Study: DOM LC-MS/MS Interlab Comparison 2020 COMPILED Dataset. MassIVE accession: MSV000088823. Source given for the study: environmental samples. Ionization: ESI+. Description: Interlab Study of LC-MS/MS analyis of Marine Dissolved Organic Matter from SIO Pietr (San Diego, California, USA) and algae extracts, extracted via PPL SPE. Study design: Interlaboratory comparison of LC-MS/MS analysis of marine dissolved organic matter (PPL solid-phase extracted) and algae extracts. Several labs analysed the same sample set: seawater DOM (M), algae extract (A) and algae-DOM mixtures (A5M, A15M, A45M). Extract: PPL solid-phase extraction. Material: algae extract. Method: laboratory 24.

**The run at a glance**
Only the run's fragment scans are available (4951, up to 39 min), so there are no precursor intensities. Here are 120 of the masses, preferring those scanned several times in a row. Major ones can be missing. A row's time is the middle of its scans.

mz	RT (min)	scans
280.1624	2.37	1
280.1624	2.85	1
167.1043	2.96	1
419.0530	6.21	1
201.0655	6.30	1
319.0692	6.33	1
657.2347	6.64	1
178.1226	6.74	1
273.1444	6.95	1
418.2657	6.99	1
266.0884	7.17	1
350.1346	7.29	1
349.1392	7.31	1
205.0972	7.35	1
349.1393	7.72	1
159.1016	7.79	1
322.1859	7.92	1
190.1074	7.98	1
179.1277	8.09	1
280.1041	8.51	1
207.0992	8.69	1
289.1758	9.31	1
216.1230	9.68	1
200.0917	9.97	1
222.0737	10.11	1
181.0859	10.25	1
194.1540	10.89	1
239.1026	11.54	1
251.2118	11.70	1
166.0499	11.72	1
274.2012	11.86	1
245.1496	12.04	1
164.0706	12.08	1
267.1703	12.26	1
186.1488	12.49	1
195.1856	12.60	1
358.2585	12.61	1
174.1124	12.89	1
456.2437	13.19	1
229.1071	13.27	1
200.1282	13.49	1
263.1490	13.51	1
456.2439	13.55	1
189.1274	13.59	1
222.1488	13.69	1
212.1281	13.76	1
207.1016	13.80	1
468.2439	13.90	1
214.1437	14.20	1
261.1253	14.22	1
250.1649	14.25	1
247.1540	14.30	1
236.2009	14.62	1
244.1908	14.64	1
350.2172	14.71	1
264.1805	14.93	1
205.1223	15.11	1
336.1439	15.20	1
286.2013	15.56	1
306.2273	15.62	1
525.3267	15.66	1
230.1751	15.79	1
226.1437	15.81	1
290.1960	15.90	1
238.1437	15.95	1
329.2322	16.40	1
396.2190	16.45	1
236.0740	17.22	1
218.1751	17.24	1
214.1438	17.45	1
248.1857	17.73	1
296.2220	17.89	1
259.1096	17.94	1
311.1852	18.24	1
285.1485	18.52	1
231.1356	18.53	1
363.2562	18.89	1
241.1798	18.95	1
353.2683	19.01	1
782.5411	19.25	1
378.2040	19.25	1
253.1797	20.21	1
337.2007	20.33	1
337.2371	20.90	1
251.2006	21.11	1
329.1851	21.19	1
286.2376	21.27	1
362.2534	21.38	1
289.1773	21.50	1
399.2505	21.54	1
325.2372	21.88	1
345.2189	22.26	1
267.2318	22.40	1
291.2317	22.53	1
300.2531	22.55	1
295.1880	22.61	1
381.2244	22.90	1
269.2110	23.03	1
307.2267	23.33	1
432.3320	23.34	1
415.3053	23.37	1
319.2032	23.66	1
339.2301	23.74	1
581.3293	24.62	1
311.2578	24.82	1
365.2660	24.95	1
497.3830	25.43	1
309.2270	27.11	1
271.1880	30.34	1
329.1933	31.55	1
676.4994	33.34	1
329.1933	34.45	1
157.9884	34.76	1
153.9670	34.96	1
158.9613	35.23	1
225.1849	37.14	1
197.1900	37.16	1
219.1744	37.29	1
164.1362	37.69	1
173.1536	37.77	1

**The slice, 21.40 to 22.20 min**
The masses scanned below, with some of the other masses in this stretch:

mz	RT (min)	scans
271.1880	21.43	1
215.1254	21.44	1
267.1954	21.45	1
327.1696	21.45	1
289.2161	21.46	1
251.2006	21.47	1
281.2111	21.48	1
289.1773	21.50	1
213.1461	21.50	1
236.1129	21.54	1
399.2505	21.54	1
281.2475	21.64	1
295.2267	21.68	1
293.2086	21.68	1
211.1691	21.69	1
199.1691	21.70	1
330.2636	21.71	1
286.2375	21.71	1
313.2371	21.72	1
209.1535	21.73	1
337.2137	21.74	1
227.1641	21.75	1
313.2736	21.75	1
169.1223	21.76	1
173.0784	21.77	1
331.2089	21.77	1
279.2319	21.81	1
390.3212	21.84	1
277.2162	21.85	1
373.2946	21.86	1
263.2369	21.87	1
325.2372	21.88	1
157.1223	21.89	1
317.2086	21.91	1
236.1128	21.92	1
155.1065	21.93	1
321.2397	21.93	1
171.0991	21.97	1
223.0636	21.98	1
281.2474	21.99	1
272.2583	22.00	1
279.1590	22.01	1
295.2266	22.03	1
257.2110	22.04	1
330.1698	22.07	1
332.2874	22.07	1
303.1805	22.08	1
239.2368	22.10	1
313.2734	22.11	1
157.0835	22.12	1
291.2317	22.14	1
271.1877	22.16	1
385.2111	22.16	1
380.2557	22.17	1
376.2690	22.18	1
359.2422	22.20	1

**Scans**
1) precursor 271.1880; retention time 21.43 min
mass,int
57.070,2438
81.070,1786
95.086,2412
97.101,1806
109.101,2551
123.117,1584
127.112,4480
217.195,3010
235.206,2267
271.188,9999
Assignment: Fragments with one fitting formula: 57.070 C4H9+. No confident formula. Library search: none.

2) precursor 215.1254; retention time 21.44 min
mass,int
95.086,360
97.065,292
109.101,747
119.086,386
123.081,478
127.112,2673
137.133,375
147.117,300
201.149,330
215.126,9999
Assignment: No confident formula. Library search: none.

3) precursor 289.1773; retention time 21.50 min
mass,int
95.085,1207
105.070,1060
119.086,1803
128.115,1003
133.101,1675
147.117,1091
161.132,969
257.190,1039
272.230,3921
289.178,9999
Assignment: Composition C16H26NaO3+; not identified further. This ion alone may not settle the call. (p = 0.97).
Annotated peaks: 289.178 C16H26NaO3+ (precursor) | 161.132 C12H17+ | 147.117 C11H15+ | 133.101 C10H13+ | 119.086 C9H11+ | 105.070 C8H9+ | 95.085 C7H11+

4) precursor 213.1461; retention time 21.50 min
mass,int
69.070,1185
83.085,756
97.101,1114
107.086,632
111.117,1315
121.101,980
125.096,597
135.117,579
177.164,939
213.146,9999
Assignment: Ion C10H22NaO3+, likely [M+Na]+ of C10H22O3; structure open. This ion alone may not settle the call. (p = 0.89).
Annotated peaks: 213.146 C10H22NaO3+ (precursor) | 135.117 C10H15+ | 125.096 C8H13O+ | 111.117 C8H15+ | 107.086 C8H11+ | 97.101 C7H13+ | 83.085 C6H11+ | 69.070 C5H9+

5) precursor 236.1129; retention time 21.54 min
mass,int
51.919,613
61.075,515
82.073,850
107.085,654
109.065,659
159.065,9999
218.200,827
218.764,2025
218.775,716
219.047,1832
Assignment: [M+NH4]+ of C9H14O6; best candidate, uncertain: triacetin, CC(=O)OCC(COC(C)=O)OC(C)=O. (p = 0.52).
Annotated peaks: 159.065 C7H11O4+ (loss of C2H7NO2) | 109.065 C7H9O+ | 107.085 C8H11+
Candidates for C9H14O6 [M+NH4]+, with the chance of each: triacetin, CC(=O)OCC(COC(C)=O)OC(C)=O, p=0.52 | something else, p=0.48

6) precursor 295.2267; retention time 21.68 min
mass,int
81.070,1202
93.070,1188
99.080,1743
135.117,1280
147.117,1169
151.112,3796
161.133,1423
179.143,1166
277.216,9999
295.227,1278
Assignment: Ion C18H31O3+, likely [M+H]+ of C18H30O3; structure open. (p = 0.87).
Annotated peaks: 295.227 C18H31O3+ (precursor) | 277.216 C18H29O2+ (loss of H2O) | 179.143 C12H19O+ | 161.133 C12H17+ | 151.112 C10H15O+ | 147.117 C11H15+ | 135.117 C10H15+ | 99.080 C6H11O+ | 93.070 C7H9+ | 81.070 C6H9+

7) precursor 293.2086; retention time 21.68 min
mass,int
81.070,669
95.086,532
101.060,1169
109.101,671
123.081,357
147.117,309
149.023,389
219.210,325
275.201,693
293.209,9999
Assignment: Ion C16H30NaO3+, likely [M+Na]+ of C16H30O3; structure open. This ion alone may not settle the call. (p = 0.78).
Annotated peaks: 293.209 C16H30NaO3+ (precursor) | 219.210 C16H27+ | 147.117 C11H15+ | 123.081 C8H11O+ | 109.101 C8H13+ | 101.060 C5H9O2+ | 95.086 C7H11+ | 81.070 C6H9+

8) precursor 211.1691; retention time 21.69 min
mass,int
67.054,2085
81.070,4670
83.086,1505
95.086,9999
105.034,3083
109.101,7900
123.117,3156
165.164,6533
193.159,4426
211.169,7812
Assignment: Composition C13H23O2+; not identified further. (p = 1.00).
Annotated peaks: 211.169 C13H23O2+ (precursor) | 193.159 C13H21O+ (loss of H2O) | 165.164 C12H21+ (loss of CH2O2) | 123.117 C9H15+ (loss of C4H8O2) | 109.101 C8H13+ | 95.086 C7H11+ | 83.086 C6H11+ | 81.070 C6H9+ | 67.054 C5H7+

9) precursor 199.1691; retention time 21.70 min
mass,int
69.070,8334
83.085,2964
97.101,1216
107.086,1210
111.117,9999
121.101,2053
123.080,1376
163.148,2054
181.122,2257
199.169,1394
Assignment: Composition C12H23O2+; not identified further. (p = 1.00).
Annotated peaks: 199.169 C12H23O2+ (precursor) | 163.148 C12H19+ (loss of 2 H2O) | 111.117 C8H15+ (loss of C4H8O2) | 107.086 C8H11+ | 97.101 C7H13+ | 83.085 C6H11+ | 69.070 C5H9+

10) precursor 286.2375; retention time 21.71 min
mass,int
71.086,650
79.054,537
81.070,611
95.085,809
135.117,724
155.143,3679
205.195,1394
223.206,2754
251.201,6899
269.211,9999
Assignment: Composition C16H32NO3+; not identified further. (p = 1.00).
Annotated peaks: 269.211 C16H29O3+ (loss of NH3) | 251.201 C16H27O2+ (loss of H2O + NH3) | 223.206 C15H27O+ (loss of CH5NO2) | 205.195 C15H25+ | 155.143 C10H19O+ | 135.117 C10H15+ | 95.085 C7H11+ | 81.070 C6H9+ | 79.054 C6H7+ | 71.086 C5H11+

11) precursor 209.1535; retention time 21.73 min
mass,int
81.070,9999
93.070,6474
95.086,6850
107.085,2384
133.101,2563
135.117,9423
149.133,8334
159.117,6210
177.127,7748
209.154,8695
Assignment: Composition C13H21O2+; not identified further. (p = 1.00).
Annotated peaks: 209.154 C13H21O2+ (precursor) | 177.127 C12H17O+ (loss of CH4O) | 159.117 C12H15+ | 149.133 C11H17+ (loss of C2H4O2) | 135.117 C10H15+ (loss of C3H6O2) | 133.101 C10H13+ (loss of C3H8O2) | 107.085 C8H11+ | 95.086 C7H11+ | 93.070 C7H9+ | 81.070 C6H9+

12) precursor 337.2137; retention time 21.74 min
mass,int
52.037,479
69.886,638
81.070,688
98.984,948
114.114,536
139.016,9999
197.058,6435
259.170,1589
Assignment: Ranked ion formulas (unconfirmed): C16H34O5P+, score 0.53; C21H30NaO2+, score 0.12. The first would be C16H33O5P as [M+H]+. Assuming C16H34O5P+: fragment formulas: 197.058 C6H14O5P+, 139.016 C3H8O4P+, 98.984 H4O4P+, 81.070 C6H9+. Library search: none.

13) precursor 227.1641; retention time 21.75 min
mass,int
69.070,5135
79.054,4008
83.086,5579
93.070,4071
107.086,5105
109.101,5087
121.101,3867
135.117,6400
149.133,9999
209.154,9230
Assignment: Composition C13H23O3+; not identified further. (p = 1.00).
Annotated peaks: 209.154 C13H21O2+ (loss of H2O) | 149.133 C11H17+ (loss of C2H6O3) | 135.117 C10H15+ (loss of C3H8O3) | 109.101 C8H13+ | 107.086 C8H11+ | 93.070 C7H9+ | 83.086 C6H11+ | 79.054 C6H7+ | 69.070 C5H9+

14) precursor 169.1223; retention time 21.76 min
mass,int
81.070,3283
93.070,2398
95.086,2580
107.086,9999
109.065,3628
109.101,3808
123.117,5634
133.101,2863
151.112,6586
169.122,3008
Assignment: Ion C10H17O2+, likely [M+H]+ of C10H16O2; structure open. (p = 0.96).
Annotated peaks: 169.122 C10H17O2+ (precursor) | 151.112 C10H15O+ (loss of H2O) | 133.101 C10H13+ (loss of 2 H2O) | 123.117 C9H15+ (loss of CH2O2) | 109.101 C8H13+ (loss of C2H4O2) | 109.065 C7H9O+ (loss of C3H8O) | 107.086 C8H11+ (loss of C2H6O2) | 95.086 C7H11+ (loss of C3H6O2) | 93.070 C7H9+ (loss of C3H8O2) | 81.070 C6H9+ (loss of C4H8O2)

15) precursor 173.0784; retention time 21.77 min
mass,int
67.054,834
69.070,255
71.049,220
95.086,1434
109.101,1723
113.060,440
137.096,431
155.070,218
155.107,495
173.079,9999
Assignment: Ion C6H14NaO4+, likely [M+Na]+ of C6H14O4; structure open.

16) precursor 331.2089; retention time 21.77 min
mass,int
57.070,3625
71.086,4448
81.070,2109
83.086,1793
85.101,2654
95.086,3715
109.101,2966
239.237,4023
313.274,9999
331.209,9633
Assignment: Tentative composition C13H27N6O4+. The call may need more than this one scan. (p = 0.66).
Annotated peaks: 331.209 C13H27N6O4+ (precursor) | 109.101 C8H13+ | 95.086 C7H11+ | 85.101 C6H13+ | 83.086 C6H11+ | 81.070 C6H9+ | 71.086 C5H11+ | 57.070 C4H9+

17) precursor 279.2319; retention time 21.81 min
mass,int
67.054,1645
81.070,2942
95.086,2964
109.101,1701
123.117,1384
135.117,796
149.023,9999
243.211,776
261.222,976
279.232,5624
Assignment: Composition C18H31O2+; not identified further. (p = 1.00). Class: Fatty Acyls.
Annotated peaks: 279.232 C18H31O2+ (precursor) | 261.222 C18H29O+ (loss of H2O) | 243.211 C18H27+ (loss of 2 H2O) | 135.117 C10H15+ | 123.117 C9H15+ | 109.101 C8H13+ | 95.086 C7H11+ | 81.070 C6H9+ | 67.054 C5H7+

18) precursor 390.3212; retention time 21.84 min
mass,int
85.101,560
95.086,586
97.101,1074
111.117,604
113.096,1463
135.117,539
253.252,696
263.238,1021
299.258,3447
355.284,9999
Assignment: Tentatively the lipid MG 18:1;O (C21H40O5, [M+NH4]+). (p = 0.68).
Annotated peaks: 355.284 C21H39O4+ (loss of H2O + NH3) | 299.258 C18H35O3+ (loss of C3H9NO2) | 263.238 C18H31O+ | 253.252 C17H33O+ | 135.117 C10H15+ | 113.096 C7H13O+ | 111.117 C8H15+ | 97.101 C7H13+ | 95.086 C7H11+ | 85.101 C6H13+

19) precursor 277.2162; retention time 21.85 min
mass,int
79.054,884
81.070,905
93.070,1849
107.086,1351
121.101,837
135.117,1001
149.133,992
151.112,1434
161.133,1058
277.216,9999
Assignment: Composition C18H29O2+; not identified further. (p = 1.00).
Annotated peaks: 277.216 C18H29O2+ (precursor) | 161.133 C12H17+ | 151.112 C10H15O+ | 149.133 C11H17+ | 135.117 C10H15+ | 107.086 C8H11+ | 93.070 C7H9+ | 81.070 C6H9+ | 79.054 C6H7+

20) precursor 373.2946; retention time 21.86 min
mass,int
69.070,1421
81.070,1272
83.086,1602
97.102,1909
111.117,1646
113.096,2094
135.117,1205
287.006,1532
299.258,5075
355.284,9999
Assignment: Comes out with scan 18, and the two masses fit one molecule, C21H40O5, as [M+NH4]+ there and [M+H]+ here. Tentatively the lipid MG 18:1;O (C21H40O5, [M+H]+). (p = 0.67).
Annotated peaks: 355.284 C21H39O4+ (loss of H2O) | 299.258 C18H35O3+ (loss of C3H6O2) | 135.117 C10H15+ | 113.096 C7H13O+ | 111.117 C8H15+ | 97.102 C7H13+ | 83.086 C6H11+ | 81.070 C6H9+ | 69.070 C5H9+

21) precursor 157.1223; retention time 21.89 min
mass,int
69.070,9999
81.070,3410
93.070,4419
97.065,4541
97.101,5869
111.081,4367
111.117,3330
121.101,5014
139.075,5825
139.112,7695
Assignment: Ion C9H17O2+, likely [M+H]+ of C9H16O2; structure open. (p = 0.95). Class: Lactones.
Annotated peaks: 139.112 C9H15O+ (loss of H2O) | 111.117 C8H15+ (loss of CH2O2) | 111.081 C7H11O+ (loss of C2H6O) | 97.101 C7H13+ (loss of C2H4O2) | 97.065 C6H9O+ (loss of C3H8O) | 93.070 C7H9+ | 81.070 C6H9+ (loss of C3H8O2) | 69.070 C5H9+ (loss of C4H8O2)
Candidates for C9H16O2 [M+H]+, with the chance of each: Hept-trans-2-en-1-yl acetate, CCCCC=CCOC(C)=O, p=0.04 | hex-2-en-1-yl propanoate, CCCC=CCOC(=O)CC, p=0.04 | Delta-nonalactone, CCCCC1CCCC(=O)O1, p=0.04 | Allyl hexanoate, C=CCOC(=O)CCCCC, p=0.03 | something else, p=0.85

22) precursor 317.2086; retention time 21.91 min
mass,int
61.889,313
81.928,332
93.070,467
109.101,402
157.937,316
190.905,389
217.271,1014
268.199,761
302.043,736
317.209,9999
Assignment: Composition C18H30NaO3+; not identified further. This ion alone may not settle the call.

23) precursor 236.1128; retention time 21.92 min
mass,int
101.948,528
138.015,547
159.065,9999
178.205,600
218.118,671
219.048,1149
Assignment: [M+NH4]+ of C9H14O6; best candidate, uncertain: triacetin, CC(=O)OCC(COC(C)=O)OC(C)=O. (p = 0.52).
Annotated peaks: 159.065 C7H11O4+ (loss of C2H7NO2)
Candidates for C9H14O6 [M+NH4]+, with the chance of each: triacetin, CC(=O)OCC(COC(C)=O)OC(C)=O, p=0.52 | something else, p=0.48

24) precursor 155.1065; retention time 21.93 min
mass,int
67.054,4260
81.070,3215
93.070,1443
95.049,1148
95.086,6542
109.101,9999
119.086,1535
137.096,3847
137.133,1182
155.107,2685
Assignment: Composition C9H15O2+; not identified further. (p = 1.00).
Annotated peaks: 155.107 C9H15O2+ (precursor) | 137.096 C9H13O+ (loss of H2O) | 119.086 C9H11+ (loss of 2 H2O) | 109.101 C8H13+ (loss of CH2O2) | 95.086 C7H11+ (loss of C2H4O2) | 95.049 C6H7O+ (loss of C3H8O) | 93.070 C7H9+ (loss of C2H6O2) | 81.070 C6H9+ (loss of C3H6O2) | 67.054 C5H7+ (loss of C4H8O2)

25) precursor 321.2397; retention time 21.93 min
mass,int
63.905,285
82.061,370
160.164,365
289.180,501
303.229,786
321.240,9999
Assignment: Tentative composition C18H34NaO3+.

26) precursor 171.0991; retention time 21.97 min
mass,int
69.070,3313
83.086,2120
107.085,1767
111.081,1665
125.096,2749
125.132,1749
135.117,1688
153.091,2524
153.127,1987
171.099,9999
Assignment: No confident formula. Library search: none.

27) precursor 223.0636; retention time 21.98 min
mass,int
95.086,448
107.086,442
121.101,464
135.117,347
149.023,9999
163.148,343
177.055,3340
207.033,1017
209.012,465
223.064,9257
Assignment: Likely calcium adduct ion: CaC10H15O3+. (p = 0.57)

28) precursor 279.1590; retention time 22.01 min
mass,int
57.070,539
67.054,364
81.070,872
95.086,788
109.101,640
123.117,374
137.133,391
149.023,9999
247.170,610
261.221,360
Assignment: Ion C16H23O4+, likely [M+H]+ of C16H22O4; structure open. (p = 0.96). Class: Benzene and substituted derivatives.
Annotated peaks: 149.023 C8H5O3+ | 109.101 C8H13+ | 95.086 C7H11+ | 81.070 C6H9+ | 57.070 C4H9+

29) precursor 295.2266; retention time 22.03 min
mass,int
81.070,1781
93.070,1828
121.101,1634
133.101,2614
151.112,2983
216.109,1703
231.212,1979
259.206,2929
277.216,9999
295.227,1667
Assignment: Likely the lipid FA 18:3;O (C18H30O3, [M+H]+). (p = 0.71).
Annotated peaks: 295.227 C18H31O3+ (precursor) | 277.216 C18H29O2+ (loss of H2O) | 259.206 C18H27O+ (loss of 2 H2O) | 231.212 C17H27+ (loss of CH2O2 + H2O) | 151.112 C10H15O+ | 133.101 C10H13+ | 93.070 C7H9+ | 81.070 C6H9+

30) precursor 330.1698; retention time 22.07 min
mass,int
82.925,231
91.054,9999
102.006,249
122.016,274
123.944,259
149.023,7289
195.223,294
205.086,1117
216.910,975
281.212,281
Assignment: Likely Benzyl butyl phthalate, CCCCOC(=O)c1ccccc1C(=O)OCc1ccccc1 or a close isomer (C19H20O4, [M+NH4]+). (p = 0.79). Class: Benzene and substituted derivatives.
Annotated peaks: 205.086 C12H13O3+ | 149.023 C8H5O3+ | 91.054 C7H7+

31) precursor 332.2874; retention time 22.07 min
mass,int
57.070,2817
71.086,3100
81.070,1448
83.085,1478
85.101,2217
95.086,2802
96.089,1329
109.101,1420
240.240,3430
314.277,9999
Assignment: Tentative composition C19H39O4+. What was isolated is the M+1 isotope of that ion. (p = 0.72)

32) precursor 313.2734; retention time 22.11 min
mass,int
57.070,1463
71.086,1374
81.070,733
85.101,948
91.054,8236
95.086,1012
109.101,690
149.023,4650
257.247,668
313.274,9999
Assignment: Tentatively the lipid MG 16:0 (C19H38O4, [M+H-H2O]+). (p = 0.57).
Annotated peaks: 313.274 C19H37O3+ (precursor) | 257.247 C16H33O2+ (loss of C3H4O) | 109.101 C8H13+ | 95.086 C7H11+ | 91.054 C7H7+ | 85.101 C6H13+ | 81.070 C6H9+ | 71.086 C5H11+ | 57.070 C4H9+

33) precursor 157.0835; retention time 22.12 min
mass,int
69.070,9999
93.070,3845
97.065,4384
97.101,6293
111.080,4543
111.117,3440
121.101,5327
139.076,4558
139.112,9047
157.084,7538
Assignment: Ion C6H14NaO3+, likely [M+Na]+ of C6H14O3; structure open.

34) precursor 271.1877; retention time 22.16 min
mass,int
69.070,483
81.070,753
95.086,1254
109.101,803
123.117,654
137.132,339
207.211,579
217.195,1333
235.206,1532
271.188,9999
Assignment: Fragments with one fitting formula: 69.070 C5H9+. No confident formula. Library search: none.

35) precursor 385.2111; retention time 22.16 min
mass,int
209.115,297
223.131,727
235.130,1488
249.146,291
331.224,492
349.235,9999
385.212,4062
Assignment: Ion C19H35ClNaO4+, likely [M+Na]+ of C19H35ClO4; structure open. (p = 0.86). Class: Fatty Acyls.
Annotated peaks: 385.212 C19H35ClNaO4+ (precursor) | 349.235 C19H34NaO4+ (loss of HCl) | 235.130 C12H20NaO3+ | 223.131 C11H20NaO3+

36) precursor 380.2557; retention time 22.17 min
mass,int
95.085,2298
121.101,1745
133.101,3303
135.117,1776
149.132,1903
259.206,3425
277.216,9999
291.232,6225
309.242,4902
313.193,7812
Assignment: Appears at about the same time as scan 35, and together they fit one molecule, C19H35ClO4, as [M+Na]+ there and [M+NH4]+ here. Going by this scan only: Fragments with one fitting formula: 149.132 C11H17+, 135.117 C10H15+, 133.101 C10H13+, 95.085 C7H11+. Ranked ion formulas (unconfirmed): C18H39NO5P+, score 0.35. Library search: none.

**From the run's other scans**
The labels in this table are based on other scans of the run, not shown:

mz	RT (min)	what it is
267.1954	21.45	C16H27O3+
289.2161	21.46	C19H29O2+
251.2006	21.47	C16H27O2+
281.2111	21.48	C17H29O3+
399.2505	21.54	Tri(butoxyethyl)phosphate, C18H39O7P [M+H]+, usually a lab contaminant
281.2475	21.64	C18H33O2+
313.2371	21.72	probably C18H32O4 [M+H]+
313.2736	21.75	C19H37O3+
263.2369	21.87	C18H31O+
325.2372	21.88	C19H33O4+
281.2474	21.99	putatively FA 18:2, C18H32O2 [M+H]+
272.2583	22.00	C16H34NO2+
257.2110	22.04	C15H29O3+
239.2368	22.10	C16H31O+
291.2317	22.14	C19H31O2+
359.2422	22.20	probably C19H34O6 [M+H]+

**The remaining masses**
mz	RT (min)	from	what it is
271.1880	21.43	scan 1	unlabelled
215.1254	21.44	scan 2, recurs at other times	unlabelled (perhaps background, or a peak's tail)
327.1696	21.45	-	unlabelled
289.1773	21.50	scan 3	probably C16H26NaO3+
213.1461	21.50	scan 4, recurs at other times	probably C10H22O3 [M+Na]+ (perhaps background, or a peak's tail)
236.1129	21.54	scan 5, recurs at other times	tentatively triacetin, C9H14O6 [M+NH4]+ (perhaps background, or a peak's tail)
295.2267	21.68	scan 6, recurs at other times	probably C18H30O3 [M+H]+ (perhaps background, or a peak's tail)
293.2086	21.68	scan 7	probably C16H30O3 [M+Na]+
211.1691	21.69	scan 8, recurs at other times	C13H23O2+ (perhaps background, or a peak's tail)
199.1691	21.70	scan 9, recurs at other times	C12H23O2+ (perhaps background, or a peak's tail)
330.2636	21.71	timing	probably [M+NH4]+ of the molecule that gives 313.2371 (C18H32O4)
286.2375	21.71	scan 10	C16H32NO3+
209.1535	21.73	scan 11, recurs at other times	C13H21O2+ (perhaps background, or a peak's tail)
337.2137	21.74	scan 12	unlabelled
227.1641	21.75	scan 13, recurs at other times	C13H23O3+ (perhaps background, or a peak's tail)
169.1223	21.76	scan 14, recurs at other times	probably C10H16O2 [M+H]+ (perhaps background, or a peak's tail)
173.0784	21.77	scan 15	probably C6H14O4 [M+Na]+
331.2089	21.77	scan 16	tentatively C13H27N6O4+
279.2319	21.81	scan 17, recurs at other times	C18H31O2+ (perhaps background, or a peak's tail)
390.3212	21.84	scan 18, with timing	probably [M+NH4]+ of the molecule that gives 373.2946 (tentatively MG 18:1;O)
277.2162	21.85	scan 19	C18H29O2+
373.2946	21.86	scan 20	tentatively MG 18:1;O, C21H40O5 [M+H]+
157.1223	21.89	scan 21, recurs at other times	probably C9H16O2 [M+H]+ (perhaps background, or a peak's tail)
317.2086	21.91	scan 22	probably C18H30NaO3+
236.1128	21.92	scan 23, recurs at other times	tentatively triacetin, C9H14O6 [M+NH4]+ (perhaps background, or a peak's tail)
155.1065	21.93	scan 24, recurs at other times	C9H15O2+ (perhaps background, or a peak's tail)
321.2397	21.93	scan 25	tentatively C18H34NaO3+
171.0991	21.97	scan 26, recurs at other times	unlabelled (perhaps background, or a peak's tail)
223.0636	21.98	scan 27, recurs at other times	probably a calcium adduct ion (perhaps background, or a peak's tail)
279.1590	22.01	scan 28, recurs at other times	probably C16H22O4 [M+H]+ (perhaps background, or a peak's tail)
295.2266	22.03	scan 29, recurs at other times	likely FA 18:3;O, C18H30O3 [M+H]+ (perhaps background, or a peak's tail)
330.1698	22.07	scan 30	likely Benzyl butyl phthalate or an isomer, C19H20O4 [M+NH4]+, usually a lab contaminant
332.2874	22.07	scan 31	perhaps an isotope peak of C19H39O4+
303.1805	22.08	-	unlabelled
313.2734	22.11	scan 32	tentatively MG 16:0, C19H38O4 [M+H-H2O]+
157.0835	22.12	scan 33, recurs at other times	probably C6H14O3 [M+Na]+ (perhaps background, or a peak's tail)
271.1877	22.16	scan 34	unlabelled
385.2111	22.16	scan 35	probably C19H35ClO4 [M+Na]+
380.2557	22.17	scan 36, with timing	probably [M+NH4]+ of the molecule that gives 385.2111 (C19H35ClO4)
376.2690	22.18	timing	probably [M+NH4]+ of the molecule that gives 359.2422 (C19H34O6)

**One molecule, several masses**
- At 21.72 min, 2 masses probably come from one molecule, C18H32O4: 313.2371 [M+H]+ and 330.2636 [M+NH4]+.
- At 21.86 min, 2 masses probably come from one molecule, tentatively MG 18:1;O (C21H40O5): 373.2946 [M+H]+ and 390.3212 [M+NH4]+.
- At 22.16 min, 2 masses probably come from one molecule, C19H35ClO4: 385.2111 [M+Na]+ and 380.2557 [M+NH4]+.
- At 22.20 min, 2 masses probably come from one molecule, C19H34O6: 359.2422 [M+H]+ and 376.2690 [M+NH4]+.